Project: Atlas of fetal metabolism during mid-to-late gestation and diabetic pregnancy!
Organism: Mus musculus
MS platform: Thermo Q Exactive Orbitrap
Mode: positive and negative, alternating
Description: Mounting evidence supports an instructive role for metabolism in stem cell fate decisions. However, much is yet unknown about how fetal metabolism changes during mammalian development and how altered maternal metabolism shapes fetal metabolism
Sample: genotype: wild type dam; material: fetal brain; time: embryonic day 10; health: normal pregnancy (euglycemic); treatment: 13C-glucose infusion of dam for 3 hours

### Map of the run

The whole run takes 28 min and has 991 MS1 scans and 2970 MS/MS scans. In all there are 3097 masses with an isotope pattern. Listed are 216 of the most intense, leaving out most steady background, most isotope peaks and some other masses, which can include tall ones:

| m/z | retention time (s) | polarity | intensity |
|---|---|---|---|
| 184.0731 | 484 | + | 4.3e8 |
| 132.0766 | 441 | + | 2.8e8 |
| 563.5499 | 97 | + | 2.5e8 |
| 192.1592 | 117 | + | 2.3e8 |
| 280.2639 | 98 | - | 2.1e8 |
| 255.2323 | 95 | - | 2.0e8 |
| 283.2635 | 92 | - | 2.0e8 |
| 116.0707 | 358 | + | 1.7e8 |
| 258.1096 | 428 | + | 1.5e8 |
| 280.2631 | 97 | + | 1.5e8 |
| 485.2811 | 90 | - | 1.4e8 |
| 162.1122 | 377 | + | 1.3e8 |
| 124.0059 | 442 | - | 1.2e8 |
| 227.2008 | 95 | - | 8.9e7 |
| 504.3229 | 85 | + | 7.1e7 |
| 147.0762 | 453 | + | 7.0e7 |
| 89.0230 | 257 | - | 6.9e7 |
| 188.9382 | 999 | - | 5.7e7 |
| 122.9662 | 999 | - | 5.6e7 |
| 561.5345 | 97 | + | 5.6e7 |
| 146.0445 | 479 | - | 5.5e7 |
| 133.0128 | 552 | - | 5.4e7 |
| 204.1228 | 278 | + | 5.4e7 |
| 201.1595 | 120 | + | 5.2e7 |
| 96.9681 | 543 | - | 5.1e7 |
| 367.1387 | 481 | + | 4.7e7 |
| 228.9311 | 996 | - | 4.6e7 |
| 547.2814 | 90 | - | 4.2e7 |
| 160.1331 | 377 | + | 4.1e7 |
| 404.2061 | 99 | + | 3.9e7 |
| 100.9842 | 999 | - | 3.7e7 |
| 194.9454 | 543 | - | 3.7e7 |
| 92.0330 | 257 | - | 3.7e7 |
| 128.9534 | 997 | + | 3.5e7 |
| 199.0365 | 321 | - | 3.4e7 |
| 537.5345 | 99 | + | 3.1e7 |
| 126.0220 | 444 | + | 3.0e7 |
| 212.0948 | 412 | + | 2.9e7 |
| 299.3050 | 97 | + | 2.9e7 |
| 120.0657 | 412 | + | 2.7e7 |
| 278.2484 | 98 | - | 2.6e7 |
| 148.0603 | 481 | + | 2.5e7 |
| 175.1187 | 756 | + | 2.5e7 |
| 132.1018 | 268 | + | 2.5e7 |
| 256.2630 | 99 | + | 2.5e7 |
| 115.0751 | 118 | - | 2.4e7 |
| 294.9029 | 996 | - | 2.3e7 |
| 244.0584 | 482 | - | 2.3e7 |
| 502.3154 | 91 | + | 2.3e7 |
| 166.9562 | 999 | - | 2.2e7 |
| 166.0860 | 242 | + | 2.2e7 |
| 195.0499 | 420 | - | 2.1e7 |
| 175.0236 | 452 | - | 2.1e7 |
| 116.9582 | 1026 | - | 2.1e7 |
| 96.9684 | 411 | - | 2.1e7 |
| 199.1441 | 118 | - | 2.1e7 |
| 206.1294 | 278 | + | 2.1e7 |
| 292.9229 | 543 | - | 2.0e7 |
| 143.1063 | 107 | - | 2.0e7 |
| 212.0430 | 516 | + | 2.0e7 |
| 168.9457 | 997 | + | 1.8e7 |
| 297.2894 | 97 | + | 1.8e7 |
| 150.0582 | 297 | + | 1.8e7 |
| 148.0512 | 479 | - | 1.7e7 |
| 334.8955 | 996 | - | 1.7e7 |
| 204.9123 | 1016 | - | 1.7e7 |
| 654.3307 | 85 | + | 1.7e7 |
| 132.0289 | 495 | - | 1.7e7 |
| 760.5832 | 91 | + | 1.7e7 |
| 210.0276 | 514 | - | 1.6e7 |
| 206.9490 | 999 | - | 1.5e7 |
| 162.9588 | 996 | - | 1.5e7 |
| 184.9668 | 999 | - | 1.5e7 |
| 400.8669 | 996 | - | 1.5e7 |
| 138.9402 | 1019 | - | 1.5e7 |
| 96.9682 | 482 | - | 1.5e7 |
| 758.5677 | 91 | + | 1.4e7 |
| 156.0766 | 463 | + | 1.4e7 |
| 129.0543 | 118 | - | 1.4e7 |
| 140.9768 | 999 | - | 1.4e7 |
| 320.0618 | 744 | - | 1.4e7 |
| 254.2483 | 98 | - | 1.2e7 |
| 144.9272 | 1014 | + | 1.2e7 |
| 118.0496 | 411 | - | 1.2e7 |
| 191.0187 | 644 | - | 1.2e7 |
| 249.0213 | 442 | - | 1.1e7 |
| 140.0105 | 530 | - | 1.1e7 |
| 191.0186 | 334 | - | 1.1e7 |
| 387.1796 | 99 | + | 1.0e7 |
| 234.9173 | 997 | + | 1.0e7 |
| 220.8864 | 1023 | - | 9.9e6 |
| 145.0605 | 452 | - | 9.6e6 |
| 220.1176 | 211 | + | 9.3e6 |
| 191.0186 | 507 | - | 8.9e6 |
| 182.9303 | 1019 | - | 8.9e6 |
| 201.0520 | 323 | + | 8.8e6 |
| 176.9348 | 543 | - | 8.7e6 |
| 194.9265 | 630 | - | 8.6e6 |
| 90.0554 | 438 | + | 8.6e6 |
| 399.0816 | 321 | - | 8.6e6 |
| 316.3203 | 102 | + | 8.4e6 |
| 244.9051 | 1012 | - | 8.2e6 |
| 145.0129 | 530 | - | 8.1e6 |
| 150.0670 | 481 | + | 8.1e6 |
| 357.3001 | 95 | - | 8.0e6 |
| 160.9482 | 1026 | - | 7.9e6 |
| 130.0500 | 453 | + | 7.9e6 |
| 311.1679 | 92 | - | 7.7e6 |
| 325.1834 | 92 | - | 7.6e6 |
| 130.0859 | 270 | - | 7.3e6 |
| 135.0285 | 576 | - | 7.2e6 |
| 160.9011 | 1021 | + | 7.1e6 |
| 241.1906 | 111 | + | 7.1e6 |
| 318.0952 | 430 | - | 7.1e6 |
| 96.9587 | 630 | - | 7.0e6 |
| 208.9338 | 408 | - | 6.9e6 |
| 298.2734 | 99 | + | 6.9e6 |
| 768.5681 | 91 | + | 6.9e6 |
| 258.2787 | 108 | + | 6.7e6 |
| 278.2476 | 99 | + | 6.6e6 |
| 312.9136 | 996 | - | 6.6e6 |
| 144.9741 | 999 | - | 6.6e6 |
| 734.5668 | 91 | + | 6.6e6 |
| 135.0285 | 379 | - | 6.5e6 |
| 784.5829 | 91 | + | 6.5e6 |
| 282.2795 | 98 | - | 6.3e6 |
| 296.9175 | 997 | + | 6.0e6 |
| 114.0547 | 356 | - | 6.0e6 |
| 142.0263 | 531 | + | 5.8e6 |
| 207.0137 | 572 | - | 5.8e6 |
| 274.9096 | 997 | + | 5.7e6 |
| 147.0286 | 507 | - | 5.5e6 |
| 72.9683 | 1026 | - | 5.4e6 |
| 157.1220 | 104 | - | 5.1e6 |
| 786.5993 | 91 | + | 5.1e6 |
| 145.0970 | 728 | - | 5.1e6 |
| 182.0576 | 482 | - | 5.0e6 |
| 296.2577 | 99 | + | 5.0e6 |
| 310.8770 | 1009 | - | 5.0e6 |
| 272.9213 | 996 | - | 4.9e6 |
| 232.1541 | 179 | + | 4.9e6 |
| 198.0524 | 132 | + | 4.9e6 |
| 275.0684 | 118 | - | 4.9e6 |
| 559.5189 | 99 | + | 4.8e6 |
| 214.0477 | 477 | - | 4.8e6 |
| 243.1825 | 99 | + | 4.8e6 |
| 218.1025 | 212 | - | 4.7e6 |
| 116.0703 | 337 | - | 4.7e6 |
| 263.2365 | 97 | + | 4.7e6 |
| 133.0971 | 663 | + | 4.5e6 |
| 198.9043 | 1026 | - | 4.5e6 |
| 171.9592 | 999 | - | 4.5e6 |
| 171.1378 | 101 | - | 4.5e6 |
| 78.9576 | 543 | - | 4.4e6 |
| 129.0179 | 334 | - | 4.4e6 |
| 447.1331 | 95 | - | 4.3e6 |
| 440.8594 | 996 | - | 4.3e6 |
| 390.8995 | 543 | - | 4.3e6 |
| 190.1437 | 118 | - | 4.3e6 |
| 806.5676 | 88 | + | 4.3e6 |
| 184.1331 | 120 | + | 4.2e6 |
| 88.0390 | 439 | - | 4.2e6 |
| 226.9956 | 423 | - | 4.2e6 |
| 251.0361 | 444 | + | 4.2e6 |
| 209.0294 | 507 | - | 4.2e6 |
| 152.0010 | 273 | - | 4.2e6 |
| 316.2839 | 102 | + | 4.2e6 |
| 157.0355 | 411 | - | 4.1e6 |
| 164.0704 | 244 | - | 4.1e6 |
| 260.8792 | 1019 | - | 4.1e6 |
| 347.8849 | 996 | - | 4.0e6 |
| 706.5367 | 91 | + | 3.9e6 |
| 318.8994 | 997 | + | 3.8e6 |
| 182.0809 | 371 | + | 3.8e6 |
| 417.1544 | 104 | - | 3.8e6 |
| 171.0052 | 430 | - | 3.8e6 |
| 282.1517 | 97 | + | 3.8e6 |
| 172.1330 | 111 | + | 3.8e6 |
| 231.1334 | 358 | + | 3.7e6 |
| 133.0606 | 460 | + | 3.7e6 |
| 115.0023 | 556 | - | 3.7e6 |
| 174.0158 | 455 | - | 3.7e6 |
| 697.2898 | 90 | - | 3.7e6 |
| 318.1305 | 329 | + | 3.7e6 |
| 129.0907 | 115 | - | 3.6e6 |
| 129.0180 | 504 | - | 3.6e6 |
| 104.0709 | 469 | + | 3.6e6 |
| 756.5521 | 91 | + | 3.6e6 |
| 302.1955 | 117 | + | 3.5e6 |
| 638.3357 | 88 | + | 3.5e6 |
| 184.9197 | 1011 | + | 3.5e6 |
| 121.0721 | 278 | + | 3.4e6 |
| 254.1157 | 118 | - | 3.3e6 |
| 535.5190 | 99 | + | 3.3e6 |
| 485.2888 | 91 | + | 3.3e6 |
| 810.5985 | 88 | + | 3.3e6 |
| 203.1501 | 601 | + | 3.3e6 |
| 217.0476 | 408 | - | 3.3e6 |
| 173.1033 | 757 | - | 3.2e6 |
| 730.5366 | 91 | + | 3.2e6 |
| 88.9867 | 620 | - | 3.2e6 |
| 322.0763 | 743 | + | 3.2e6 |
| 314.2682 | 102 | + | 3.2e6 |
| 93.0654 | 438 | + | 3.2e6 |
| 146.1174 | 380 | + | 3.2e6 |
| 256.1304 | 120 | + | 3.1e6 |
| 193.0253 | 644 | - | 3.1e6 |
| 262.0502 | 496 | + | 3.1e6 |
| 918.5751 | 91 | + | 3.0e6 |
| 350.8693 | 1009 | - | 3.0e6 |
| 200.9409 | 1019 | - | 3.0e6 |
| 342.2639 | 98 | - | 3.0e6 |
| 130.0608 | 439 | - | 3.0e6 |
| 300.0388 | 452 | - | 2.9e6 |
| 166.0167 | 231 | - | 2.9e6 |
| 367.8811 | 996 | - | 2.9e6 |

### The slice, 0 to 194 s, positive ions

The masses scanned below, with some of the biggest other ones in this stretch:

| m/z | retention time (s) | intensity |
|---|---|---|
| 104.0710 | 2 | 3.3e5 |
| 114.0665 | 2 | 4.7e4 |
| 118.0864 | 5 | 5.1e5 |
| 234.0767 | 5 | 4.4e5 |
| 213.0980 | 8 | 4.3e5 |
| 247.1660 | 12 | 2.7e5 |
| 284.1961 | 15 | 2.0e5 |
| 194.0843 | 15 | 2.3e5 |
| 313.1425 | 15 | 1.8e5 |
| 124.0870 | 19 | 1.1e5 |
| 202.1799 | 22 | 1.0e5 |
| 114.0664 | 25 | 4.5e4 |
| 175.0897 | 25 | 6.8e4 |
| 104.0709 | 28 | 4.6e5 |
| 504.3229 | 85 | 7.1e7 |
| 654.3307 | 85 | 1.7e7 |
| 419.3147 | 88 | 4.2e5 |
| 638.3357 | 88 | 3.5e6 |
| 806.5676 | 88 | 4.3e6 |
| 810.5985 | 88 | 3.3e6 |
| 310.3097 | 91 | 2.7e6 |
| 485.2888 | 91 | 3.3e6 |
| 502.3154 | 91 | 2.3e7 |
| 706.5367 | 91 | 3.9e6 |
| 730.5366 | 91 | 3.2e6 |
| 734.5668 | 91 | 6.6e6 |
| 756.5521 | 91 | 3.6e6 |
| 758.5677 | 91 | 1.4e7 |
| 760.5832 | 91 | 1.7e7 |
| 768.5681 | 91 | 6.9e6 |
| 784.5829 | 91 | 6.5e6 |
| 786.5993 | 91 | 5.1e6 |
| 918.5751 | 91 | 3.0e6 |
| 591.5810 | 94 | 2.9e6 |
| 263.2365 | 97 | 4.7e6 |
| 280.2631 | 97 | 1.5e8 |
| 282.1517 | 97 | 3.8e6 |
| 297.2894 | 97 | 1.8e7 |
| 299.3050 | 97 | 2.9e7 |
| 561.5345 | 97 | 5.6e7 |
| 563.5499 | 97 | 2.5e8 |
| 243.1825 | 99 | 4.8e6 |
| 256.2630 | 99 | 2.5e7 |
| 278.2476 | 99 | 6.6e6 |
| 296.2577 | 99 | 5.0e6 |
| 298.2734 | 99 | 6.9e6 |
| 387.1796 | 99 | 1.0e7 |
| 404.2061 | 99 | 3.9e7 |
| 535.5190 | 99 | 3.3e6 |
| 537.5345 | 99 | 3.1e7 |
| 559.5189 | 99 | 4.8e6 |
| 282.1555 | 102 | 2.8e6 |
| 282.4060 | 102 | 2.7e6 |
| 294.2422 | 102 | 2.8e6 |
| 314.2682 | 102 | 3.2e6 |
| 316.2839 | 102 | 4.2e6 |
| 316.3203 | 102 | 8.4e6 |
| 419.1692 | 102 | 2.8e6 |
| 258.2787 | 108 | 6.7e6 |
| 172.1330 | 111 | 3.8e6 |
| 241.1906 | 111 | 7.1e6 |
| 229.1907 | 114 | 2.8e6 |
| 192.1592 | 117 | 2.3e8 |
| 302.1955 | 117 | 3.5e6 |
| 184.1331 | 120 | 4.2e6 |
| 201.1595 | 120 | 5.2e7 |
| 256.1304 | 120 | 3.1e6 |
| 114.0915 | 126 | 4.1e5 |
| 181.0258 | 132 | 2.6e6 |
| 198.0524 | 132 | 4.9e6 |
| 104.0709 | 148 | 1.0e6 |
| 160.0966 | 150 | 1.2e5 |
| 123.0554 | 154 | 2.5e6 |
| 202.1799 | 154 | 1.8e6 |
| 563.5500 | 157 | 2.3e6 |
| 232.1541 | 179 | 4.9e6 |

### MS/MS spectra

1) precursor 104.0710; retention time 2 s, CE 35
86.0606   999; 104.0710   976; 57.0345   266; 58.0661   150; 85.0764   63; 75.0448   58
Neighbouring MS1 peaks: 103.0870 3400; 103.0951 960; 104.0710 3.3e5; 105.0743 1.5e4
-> Tentatively 3-aminoisobutanoic acid, CC(CN)C(=O)O or a related isomer (C4H9NO2, [M+H]+).
Candidates for C4H9NO2 [M+H]+, with the chance of each: 0.40 3-aminoisobutanoic acid, CC(CN)C(=O)O; 0.60 other
Peak assignments: 57.0345 = C3H5O+ (CH5NO lost); 58.0661 = C3H8N+ (CH2O2 lost); 75.0448 = C3H7O2+ (CH3N lost); 86.0606 = C4H8NO+ (H2O lost); 104.0710 = precursor

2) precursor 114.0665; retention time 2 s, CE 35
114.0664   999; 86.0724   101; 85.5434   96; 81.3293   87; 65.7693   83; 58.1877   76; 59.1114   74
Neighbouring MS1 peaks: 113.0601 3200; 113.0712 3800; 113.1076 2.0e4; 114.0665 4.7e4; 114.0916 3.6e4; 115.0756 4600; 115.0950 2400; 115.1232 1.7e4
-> Best ion formula, uncertain: C4H8N3O+. A better scan would help confirm this.

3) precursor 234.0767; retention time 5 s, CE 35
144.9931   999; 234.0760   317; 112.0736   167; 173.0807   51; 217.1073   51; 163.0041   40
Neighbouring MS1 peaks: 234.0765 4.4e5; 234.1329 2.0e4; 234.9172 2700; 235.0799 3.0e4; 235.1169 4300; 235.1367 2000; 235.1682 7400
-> [M+Na]+ of C7H17NO4S; best candidate, uncertain: C[N+](C)(CCO)CCCS(=O)(=O)[O-]. Class: Organic sulfonic acids and derivatives.
Candidates for C7H17NO4S [M+Na]+, with the chance of each: 0.58 C[N+](C)(CCO)CCCS(=O)(=O)[O-]; 0.42 other
Peak assignments: 112.0736 = C4H11NNaO+ (C3H6O3S lost); 144.9931 = C3H6NaO3S+ (C4H11NO lost); 163.0041 = C3H8NaO4S+ (C4H9N lost); 234.0760 = precursor

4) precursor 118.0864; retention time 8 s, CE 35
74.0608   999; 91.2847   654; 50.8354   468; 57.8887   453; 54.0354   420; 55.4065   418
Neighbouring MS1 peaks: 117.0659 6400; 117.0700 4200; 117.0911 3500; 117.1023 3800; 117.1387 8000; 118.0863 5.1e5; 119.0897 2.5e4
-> Ion formula C5H12NO2+; adduct and structure open. Some main peaks are unassigned, so the spectrum may be mixed.

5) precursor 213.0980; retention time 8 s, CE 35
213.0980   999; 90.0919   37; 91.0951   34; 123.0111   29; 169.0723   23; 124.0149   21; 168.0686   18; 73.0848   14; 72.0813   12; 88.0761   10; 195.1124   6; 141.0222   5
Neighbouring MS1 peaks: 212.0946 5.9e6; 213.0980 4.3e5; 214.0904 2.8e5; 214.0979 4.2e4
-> Ion formula C7H18NO4S+; adduct and structure open. The selected precursor is its M+1 isotope peak.

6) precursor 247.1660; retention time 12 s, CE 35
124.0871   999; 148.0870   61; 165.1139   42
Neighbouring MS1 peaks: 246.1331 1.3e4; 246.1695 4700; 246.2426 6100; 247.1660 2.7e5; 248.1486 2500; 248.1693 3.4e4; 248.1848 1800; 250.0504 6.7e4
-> Best ion formula, uncertain: C12H19N6+.
Peak assignments: 124.0871 = C6H10N3+ (C6H9N3 lost); 148.0870 = C8H10N3+ (C4H9N3 lost); 165.1139 = C8H13N4+ (C4H6N2 lost)

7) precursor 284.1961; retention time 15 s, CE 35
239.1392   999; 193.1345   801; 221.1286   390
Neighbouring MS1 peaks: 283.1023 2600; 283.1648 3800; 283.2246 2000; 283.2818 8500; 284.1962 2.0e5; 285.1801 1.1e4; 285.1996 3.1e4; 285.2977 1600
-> Best ion formula, uncertain: C14H26N3O3+.
Peak assignments: 193.1345 = C11H17N2O+ (C3H9NO2 lost); 221.1286 = C12H17N2O2+; 239.1392 = C12H19N2O3+ (C2H7N lost)

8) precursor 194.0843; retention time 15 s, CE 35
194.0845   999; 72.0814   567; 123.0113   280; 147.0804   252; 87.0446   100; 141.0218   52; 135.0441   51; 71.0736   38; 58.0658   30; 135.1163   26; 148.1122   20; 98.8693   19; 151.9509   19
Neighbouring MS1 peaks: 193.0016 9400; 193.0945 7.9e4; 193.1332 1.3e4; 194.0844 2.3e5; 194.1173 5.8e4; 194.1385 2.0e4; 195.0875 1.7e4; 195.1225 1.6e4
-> C7H16NO3S+; most likely C7H17NO4S as [M+H-H2O]+. No structure assigned. A better scan would help confirm this.
Candidates for C7H17NO4S [M+H-H2O]+, with the chance of each: 0.32 3-[2-hydroxypropyl(methyl)amino]propane-1-sulfonic acid, CC(O)CN(C)CCCS(=O)(=O)O; 0.68 other
Peak assignments: 58.0658 = C3H8N+ (C4H8O3S lost); 72.0814 = C4H10N+ (C3H6O3S lost); 87.0446 = C4H7O2+ (C3H9NOS lost); 123.0113 = C3H7O3S+ (C4H9N lost); 194.0845 = precursor

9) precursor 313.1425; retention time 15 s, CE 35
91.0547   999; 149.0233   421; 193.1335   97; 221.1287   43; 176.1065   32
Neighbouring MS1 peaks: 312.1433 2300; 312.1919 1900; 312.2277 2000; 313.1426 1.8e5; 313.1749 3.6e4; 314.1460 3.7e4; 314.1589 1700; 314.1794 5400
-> Likely Benzyl butyl phthalate, CCCCOC(=O)c1ccccc1C(=O)OCc1ccccc1 or a close isomer (C19H20O4, [M+H]+). Class: Benzene and substituted derivatives.
Peak assignments: 91.0547 = C7H7+; 149.0233 = C8H5O3+ (C11H16O lost)

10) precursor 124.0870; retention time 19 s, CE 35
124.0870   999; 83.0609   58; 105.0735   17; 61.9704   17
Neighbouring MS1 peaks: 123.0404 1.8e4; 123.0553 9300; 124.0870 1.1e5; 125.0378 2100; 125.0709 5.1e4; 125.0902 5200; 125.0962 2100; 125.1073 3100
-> Best ion formula, uncertain: C6H10N3+. Possibly formed in the source.
Peak assignments: 83.0609 = C4H7N2+ (C2H3N lost); 124.0870 = precursor

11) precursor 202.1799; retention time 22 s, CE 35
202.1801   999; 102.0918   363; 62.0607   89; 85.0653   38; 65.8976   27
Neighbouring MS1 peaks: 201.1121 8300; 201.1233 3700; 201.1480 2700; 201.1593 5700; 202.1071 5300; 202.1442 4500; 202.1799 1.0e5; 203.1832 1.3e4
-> Likely 4-Hydroxy-1-(2-hydroxyethyl)-2,2,6,6-tetramethylpiperidine, CC1(C)CC(O)CC(C)(C)N1CCO (C11H23NO2, [M+H]+).
Candidates for C11H23NO2 [M+H]+, with the chance of each: 0.78 4-Hydroxy-1-(2-hydroxyethyl)-2,2,6,6-tetramethylpiperidine, CC1(C)CC(O)CC(C)(C)N1CCO; 0.04 1-(2-hydroxyethyl)-2,2,5,6-tetramethylpiperidin-4-ol, CC1C(O)CC(C)(C)N(CCO)C1C; 0.04 1-(2-hydroxyethyl)-2,2,5,5-tetramethylpiperidin-4-ol, CC1(C)CN(CCO)C(C)(C)CC1O; 0.14 other
Peak assignments: 62.0607 = C2H8NO+ (C9H16O lost); 85.0653 = C5H9O+ (C6H15NO lost); 102.0918 = C5H12NO+ (C6H12O lost); 202.1801 = precursor

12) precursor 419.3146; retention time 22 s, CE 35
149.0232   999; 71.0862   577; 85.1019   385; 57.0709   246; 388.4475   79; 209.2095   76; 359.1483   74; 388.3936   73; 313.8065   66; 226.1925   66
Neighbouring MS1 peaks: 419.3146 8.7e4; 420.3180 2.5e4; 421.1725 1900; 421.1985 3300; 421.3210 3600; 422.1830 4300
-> C26H43O4+; most likely C26H42O4 as [M+H]+. No structure assigned.
Peak assignments: 57.0709 = C4H9+; 71.0862 = C5H11+; 85.1019 = C6H13+; 149.0232 = C8H5O3+

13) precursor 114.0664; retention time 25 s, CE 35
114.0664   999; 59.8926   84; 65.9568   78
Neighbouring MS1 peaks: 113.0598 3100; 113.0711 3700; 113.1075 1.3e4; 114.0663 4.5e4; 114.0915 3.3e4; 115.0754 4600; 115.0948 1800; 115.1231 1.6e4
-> Best ion formula, uncertain: C4H8N3O+. A better scan would help confirm this.

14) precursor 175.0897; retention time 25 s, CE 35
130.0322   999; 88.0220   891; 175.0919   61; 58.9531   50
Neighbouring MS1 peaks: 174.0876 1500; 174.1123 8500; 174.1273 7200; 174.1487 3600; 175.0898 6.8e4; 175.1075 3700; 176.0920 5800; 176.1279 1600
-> C7H15N2OS+; most likely C7H14N2OS as [M+H]+. No structure assigned.
Peak assignments: 88.0220 = C3H6NS+ (C4H9NO lost); 130.0322 = C5H8NOS+ (C2H7N lost); 175.0919 = precursor

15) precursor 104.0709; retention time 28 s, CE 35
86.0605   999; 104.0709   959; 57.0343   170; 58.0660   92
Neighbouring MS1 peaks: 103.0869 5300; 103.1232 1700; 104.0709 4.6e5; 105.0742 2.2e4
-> Tentatively 3-aminoisobutanoic acid, CC(CN)C(=O)O or a related isomer (C4H9NO2, [M+H]+).
Candidates for C4H9NO2 [M+H]+, with the chance of each: 0.40 3-aminoisobutanoic acid, CC(CN)C(=O)O; 0.60 other
Peak assignments: 57.0343 = C3H5O+ (CH5NO lost); 58.0660 = C3H8N+ (CH2O2 lost); 86.0605 = C4H8NO+ (H2O lost); 104.0709 = precursor

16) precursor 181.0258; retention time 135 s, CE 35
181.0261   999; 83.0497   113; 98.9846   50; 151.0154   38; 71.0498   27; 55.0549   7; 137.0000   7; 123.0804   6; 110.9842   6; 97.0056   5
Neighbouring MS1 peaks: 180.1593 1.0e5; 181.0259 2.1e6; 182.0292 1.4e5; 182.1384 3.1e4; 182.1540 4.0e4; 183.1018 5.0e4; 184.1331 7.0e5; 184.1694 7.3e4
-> C5H10O5P+; most likely C5H9O5P as [M+H]+. No structure assigned.
Candidates for C5H9O5P [M+H]+, with the chance of each: 0.31 O=P12OCC(CO)(CO1)CO2; 0.06 O=P1(O)OCC2(COC2)CO1 (in silico); 0.63 other
Peak assignments: 55.0549 = C4H7+ (CH3O5P lost); 71.0498 = C4H7O+ (CH3O4P lost); 83.0497 = C5H7O+ (H3PO4 lost); 97.0056 = CH6O3P+ (C4H4O2 lost); 98.9846 = H4O4P+ (C5H6O lost); 110.9842 = CH4O4P+ (C4H6O lost); 137.0000 = C3H6O4P+ (C2H4O lost); 151.0154 = C4H8O4P+ (CH2O lost); 181.0261 = precursor

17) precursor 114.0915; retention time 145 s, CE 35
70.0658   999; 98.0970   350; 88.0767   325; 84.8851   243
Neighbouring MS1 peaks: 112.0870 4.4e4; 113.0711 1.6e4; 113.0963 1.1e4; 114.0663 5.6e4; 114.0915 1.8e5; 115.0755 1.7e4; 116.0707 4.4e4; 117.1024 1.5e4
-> C6H12NO+; most likely C6H11NO as [M+H]+. No structure assigned.
Candidates for C6H11NO [M+H]+, with the chance of each: 0.26 2,4,5-trimethyl-2,5-dihydro-1,3-oxazole, CC1=NC(C)OC1C; 0.74 other
Peak assignments: 70.0658 = C4H8N+ (C2H4O lost); 88.0767 = C4H10NO+ (C2H2 lost)

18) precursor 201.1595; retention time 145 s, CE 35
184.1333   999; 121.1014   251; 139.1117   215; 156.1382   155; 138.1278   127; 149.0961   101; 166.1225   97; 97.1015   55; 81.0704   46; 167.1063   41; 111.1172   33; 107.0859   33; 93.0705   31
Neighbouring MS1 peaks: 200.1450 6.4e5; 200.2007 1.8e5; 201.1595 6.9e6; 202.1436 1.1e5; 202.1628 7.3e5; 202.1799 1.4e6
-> [M+H]+ of C10H20N2O2; best candidate, uncertain: decanediamide, NC(=O)CCCCCCCCC(N)=O. Class: Fatty Acyls.
Candidates for C10H20N2O2 [M+H]+, with the chance of each: 0.63 decanediamide, NC(=O)CCCCCCCCC(N)=O; 0.03 2-methylnonanediamide, CC(CCCCCCC(N)=O)C(N)=O; 0.34 other
Peak assignments: 81.0704 = C6H9+ (C4H12N2O2 lost); 97.1015 = C7H13+ (C3H8N2O2 lost); 121.1014 = C9H13+; 138.1278 = C9H16N+ (CH5NO2 lost); 139.1117 = C9H15O+ (CH6N2O lost); 156.1382 = C9H18NO+ (CH3NO lost); 166.1225 = C10H16NO+ (H2O + NH3 lost); 184.1333 = C10H18NO2+ (NH3 lost)

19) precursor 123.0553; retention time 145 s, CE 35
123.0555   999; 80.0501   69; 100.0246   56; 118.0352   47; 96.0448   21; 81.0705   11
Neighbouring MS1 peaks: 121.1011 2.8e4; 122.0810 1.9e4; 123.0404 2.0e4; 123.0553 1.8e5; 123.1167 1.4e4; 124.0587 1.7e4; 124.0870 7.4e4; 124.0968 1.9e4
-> Likely Nicotinamide, NC(=O)c1cccnc1 or a close isomer (C6H6N2O, [M+H]+).

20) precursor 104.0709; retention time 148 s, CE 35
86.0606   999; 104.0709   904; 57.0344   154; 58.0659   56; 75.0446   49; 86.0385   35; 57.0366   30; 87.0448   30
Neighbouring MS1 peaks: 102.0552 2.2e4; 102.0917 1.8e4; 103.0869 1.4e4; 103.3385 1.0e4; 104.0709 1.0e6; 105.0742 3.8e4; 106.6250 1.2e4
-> Tentatively 3-aminoisobutanoic acid, CC(CN)C(=O)O or a related isomer (C4H9NO2, [M+H]+).
Candidates for C4H9NO2 [M+H]+, with the chance of each: 0.40 3-aminoisobutanoic acid, CC(CN)C(=O)O; 0.60 other
Peak assignments: 57.0344 = C3H5O+ (CH5NO lost); 58.0659 = C3H8N+ (CH2O2 lost); 75.0446 = C3H7O2+ (CH3N lost); 86.0606 = C4H8NO+ (H2O lost); 104.0709 = precursor

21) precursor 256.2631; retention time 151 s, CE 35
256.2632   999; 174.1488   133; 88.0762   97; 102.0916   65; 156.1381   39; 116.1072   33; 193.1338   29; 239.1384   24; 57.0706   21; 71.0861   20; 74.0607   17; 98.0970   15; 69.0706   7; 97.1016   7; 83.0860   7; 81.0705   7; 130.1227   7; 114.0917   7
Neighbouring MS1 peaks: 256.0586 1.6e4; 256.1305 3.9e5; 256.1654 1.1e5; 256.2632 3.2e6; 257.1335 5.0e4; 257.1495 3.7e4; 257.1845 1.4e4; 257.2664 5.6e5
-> Ion formula C16H34NO+; adduct and structure open.
Peak assignments: 57.0706 = C4H9+ (C12H25NO lost); 69.0706 = C5H9+ (C11H25NO lost); 71.0861 = C5H11+ (C11H23NO lost); 74.0607 = C3H8NO+ (C13H26 lost); 81.0705 = C6H9+; 83.0860 = C6H11+ (C10H23NO lost); 88.0762 = C4H10NO+ (C12H24 lost); 97.1016 = C7H13+ (C9H21NO lost); 98.0970 = C6H12N+ (C10H22O lost); 102.0916 = C5H12NO+ (C11H22 lost); 114.0917 = C6H12NO+ (C10H22 lost); 116.1072 = C6H14NO+ (C10H20 lost); 130.1227 = C7H16NO+ (C9H18 lost); 156.1381 = C9H18NO+ (C7H16 lost); 256.2632 = precursor

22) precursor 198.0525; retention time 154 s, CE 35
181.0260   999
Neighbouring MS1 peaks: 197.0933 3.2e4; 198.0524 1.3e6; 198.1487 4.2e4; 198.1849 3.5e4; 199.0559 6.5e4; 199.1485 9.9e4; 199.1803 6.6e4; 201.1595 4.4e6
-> This mass peaks at the same time as that of scan 16, and the two masses fit one molecule, C5H9O5P, as [M+H]+ there and [M+NH4]+ here. That would make the ion C5H13NO5P+.
Peak assignments: 181.0260 = C5H10O5P+ (NH3 lost)

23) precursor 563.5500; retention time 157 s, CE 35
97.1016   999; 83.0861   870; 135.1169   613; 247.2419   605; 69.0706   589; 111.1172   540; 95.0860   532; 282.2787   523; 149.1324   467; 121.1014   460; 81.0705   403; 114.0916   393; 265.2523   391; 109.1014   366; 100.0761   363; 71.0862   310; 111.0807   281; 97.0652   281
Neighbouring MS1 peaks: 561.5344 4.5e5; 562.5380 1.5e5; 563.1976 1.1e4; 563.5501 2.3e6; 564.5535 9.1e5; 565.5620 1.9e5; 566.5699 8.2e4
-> Ion formula C36H71N2O2+; adduct and structure open. A better scan would help confirm this.
Peak assignments: 69.0706 = C5H9+; 71.0862 = C5H11+; 81.0705 = C6H9+; 83.0861 = C6H11+; 95.0860 = C7H11+; 97.0652 = C6H9O+; 97.1016 = C7H13+; 100.0761 = C5H10NO+; 109.1014 = C8H13+; 111.0807 = C7H11O+; 111.1172 = C8H15+; 114.0916 = C6H12NO+; 121.1014 = C9H13+; 135.1169 = C10H15+; 149.1324 = C11H17+; 247.2419 = C18H31+; 265.2523 = C18H33O+; 282.2787 = C18H36NO+

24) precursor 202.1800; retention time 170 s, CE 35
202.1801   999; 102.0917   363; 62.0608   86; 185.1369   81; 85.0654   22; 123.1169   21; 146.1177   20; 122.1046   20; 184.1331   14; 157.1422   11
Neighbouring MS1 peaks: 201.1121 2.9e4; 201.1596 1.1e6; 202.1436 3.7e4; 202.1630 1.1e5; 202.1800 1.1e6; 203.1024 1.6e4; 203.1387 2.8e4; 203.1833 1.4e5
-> Likely 4-Hydroxy-1-(2-hydroxyethyl)-2,2,6,6-tetramethylpiperidine, CC1(C)CC(O)CC(C)(C)N1CCO (C11H23NO2, [M+H]+). Class: Piperidines.
Candidates for C11H23NO2 [M+H]+, with the chance of each: 0.76 4-Hydroxy-1-(2-hydroxyethyl)-2,2,6,6-tetramethylpiperidine, CC1(C)CC(O)CC(C)(C)N1CCO; 0.04 1-(2-hydroxyethyl)-2,2,5,6-tetramethylpiperidin-4-ol, CC1C(O)CC(C)(C)N(CCO)C1C; 0.04 1-(2-hydroxyethyl)-2,2,5,5-tetramethylpiperidin-4-ol, CC1(C)CN(CCO)C(C)(C)CC1O; 0.16 other
Peak assignments: 62.0608 = C2H8NO+ (C9H16O lost); 85.0654 = C5H9O+ (C6H15NO lost); 102.0917 = C5H12NO+ (C6H12O lost); 123.1169 = C9H15+; 146.1177 = C7H16NO2+ (C4H8 lost); 202.1801 = precursor

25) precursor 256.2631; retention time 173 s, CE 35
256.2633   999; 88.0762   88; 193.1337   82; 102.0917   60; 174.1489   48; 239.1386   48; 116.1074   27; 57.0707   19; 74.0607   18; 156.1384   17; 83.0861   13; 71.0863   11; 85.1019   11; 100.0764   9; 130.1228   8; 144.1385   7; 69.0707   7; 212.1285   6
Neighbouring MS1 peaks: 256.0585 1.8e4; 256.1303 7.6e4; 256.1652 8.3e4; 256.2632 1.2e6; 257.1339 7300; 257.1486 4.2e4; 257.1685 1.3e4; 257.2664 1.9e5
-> Likely Palmitamide, CCCCCCCCCCCCCCCC(N)=O or a close isomer (C16H33NO, [M+H]+).
Peak assignments: 57.0707 = C4H9+ (C12H25NO lost); 69.0707 = C5H9+ (C11H25NO lost); 71.0863 = C5H11+ (C11H23NO lost); 74.0607 = C3H8NO+ (C13H26 lost); 83.0861 = C6H11+ (C10H23NO lost); 85.1019 = C6H13+ (C10H21NO lost); 88.0762 = C4H10NO+ (C12H24 lost); 100.0764 = C5H10NO+ (C11H24 lost); 102.0917 = C5H12NO+ (C11H22 lost); 116.1074 = C6H14NO+ (C10H20 lost); 130.1228 = C7H16NO+ (C9H18 lost); 144.1385 = C8H18NO+ (C8H16 lost); 156.1384 = C9H18NO+ (C7H16 lost); 256.2633 = precursor

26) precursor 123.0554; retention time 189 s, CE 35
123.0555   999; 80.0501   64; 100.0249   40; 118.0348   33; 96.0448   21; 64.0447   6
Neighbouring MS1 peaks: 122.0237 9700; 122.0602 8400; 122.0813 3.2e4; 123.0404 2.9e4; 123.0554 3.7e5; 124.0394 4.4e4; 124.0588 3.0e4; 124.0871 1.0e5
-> Likely Nicotinamide, NC(=O)c1cccnc1 or a close isomer (C6H6N2O, [M+H]+). Class: Pyridines and derivatives.
Candidates for C6H6N2O [M+H]+, with the chance of each: 0.49 Nicotinamide, NC(=O)c1cccnc1; 0.51 other
Peak assignments: 80.0501 = C5H6N+ (HNCO lost); 96.0448 = C5H6NO+ (HCN lost); 123.0555 = precursor

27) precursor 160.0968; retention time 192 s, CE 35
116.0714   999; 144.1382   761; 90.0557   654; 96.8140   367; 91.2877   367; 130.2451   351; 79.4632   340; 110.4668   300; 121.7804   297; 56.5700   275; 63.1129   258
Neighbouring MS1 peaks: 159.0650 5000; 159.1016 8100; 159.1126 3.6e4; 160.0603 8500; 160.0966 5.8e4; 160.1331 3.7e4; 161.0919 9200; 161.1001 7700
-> C7H14NO3+; most likely C7H13NO3 as [M+H]+. No structure assigned. Some main peaks are unassigned, so the spectrum may be mixed.

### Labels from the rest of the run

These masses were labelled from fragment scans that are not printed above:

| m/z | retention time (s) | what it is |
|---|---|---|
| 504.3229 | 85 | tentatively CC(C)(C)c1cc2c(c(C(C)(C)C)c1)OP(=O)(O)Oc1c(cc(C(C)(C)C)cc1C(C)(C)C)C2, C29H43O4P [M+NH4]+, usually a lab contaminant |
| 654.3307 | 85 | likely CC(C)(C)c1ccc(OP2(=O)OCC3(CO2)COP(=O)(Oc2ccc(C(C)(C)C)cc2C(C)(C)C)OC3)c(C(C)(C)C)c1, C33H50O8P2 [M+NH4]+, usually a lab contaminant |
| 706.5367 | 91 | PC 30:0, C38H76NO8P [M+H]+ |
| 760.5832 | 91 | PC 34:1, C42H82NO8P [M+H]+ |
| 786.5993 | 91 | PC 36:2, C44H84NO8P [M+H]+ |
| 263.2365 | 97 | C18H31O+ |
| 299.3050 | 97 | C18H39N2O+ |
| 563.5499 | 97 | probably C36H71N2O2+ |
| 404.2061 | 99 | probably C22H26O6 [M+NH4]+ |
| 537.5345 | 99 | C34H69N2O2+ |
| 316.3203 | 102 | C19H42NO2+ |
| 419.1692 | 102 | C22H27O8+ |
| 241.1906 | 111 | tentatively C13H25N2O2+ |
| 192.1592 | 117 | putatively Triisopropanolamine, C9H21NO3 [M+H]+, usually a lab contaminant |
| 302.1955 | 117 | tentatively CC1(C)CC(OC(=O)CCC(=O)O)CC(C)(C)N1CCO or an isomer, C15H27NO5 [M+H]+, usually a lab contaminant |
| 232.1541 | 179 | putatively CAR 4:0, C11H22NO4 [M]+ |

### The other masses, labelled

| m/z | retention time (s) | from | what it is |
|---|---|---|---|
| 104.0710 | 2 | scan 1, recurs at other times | tentatively 3-aminoisobutanoic acid or an isomer, C4H9NO2 [M+H]+ (perhaps background, or a peak's tail) |
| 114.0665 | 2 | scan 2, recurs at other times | tentatively C4H8N3O+ (perhaps background, or a peak's tail) |
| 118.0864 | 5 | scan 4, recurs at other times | probably C5H12NO2+ (the spectrum may be mixed) (perhaps background, or a peak's tail) |
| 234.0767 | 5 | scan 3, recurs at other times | tentatively C[N+](C)(CCO)CCCS(=O)(=O)[O-], C7H17NO4S [M+Na]+, usually a lab contaminant (perhaps background, or a peak's tail) |
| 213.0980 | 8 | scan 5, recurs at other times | perhaps an isotope peak of C7H18NO4S+ (perhaps background, or a peak's tail) |
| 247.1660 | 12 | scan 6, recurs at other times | tentatively C12H19N6+ (perhaps background, or a peak's tail) |
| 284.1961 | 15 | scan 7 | tentatively C14H26N3O3+ |
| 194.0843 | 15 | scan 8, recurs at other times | probably C7H17NO4S [M+H-H2O]+ (perhaps background, or a peak's tail) |
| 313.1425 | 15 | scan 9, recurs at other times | likely Benzyl butyl phthalate or an isomer, C19H20O4 [M+H]+, usually a lab contaminant (perhaps background, or a peak's tail) |
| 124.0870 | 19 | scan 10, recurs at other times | tentatively C6H10N3+ (perhaps background, or a peak's tail) |
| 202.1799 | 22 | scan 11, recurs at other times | likely 4-Hydroxy-1-(2-hydroxyethyl)-2,2,6,6-tetramethylpiperidine, C11H23NO2 [M+H]+, usually a lab contaminant (perhaps background, or a peak's tail) |
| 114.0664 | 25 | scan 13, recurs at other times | tentatively C4H8N3O+ (perhaps background, or a peak's tail) |
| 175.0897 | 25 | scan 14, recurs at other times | probably C7H14N2OS [M+H]+ (perhaps background, or a peak's tail) |
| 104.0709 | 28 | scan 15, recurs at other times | tentatively 3-aminoisobutanoic acid or an isomer, C4H9NO2 [M+H]+ (perhaps background, or a peak's tail) |
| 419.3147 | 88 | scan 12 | probably C26H42O4 [M+H]+ |
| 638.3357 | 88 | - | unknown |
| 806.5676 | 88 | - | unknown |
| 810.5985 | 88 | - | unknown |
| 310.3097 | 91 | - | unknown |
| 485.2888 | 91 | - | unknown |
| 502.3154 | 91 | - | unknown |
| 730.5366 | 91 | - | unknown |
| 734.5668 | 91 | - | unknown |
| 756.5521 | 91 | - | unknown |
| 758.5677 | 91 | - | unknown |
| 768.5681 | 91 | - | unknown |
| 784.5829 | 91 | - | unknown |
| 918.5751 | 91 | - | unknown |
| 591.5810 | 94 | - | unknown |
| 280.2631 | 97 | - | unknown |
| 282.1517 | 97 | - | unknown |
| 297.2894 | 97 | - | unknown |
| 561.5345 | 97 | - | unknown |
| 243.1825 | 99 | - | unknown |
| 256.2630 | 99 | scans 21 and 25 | likely Palmitamide or an isomer, C16H33NO [M+H]+, usually a lab contaminant |
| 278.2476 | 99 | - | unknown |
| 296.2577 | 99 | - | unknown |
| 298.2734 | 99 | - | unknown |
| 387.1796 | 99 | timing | probably [M+H]+ of the molecule that gives 404.2061 (C22H26O6) |
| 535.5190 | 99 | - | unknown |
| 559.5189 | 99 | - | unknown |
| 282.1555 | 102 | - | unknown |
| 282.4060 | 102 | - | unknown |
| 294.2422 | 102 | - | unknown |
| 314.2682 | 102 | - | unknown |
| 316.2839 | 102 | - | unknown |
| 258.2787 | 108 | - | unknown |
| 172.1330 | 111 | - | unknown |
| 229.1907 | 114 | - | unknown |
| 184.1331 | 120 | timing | probably [M+H-NH3]+ of the molecule that gives 201.1595 (tentatively decanediamide) |
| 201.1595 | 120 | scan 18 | tentatively decanediamide, C10H20N2O2 [M+H]+ |
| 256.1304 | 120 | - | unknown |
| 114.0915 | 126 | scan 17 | probably C6H11NO [M+H]+ |
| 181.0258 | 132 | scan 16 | probably C5H9O5P [M+H]+ |
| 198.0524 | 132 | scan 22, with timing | probably [M+NH4]+ of the molecule that gives 181.0258 (C5H9O5P) |
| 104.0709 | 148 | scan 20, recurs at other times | tentatively 3-aminoisobutanoic acid or an isomer, C4H9NO2 [M+H]+ (perhaps background, or a peak's tail) |
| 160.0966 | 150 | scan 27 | probably C7H13NO3 [M+H]+ (the spectrum may be mixed) |
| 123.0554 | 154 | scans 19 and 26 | likely Nicotinamide or an isomer, C6H6N2O [M+H]+ |
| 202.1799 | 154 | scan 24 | likely 4-Hydroxy-1-(2-hydroxyethyl)-2,2,6,6-tetramethylpiperidine, C11H23NO2 [M+H]+, usually a lab contaminant |
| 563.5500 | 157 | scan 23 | probably C36H71N2O2+ |

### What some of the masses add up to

- At 99 s, 2 masses probably come from one molecule, C22H26O6: 404.2061 [M+NH4]+ and 387.1796 [M+H]+.
- At 120 s, 2 masses probably come from one molecule, tentatively decanediamide (C10H20N2O2): 201.1595 [M+H]+ and 184.1331 [M+H-NH3]+.
- At 132 s, 2 masses probably come from one molecule, C5H9O5P: 181.0258 [M+H]+ and 198.0524 [M+NH4]+.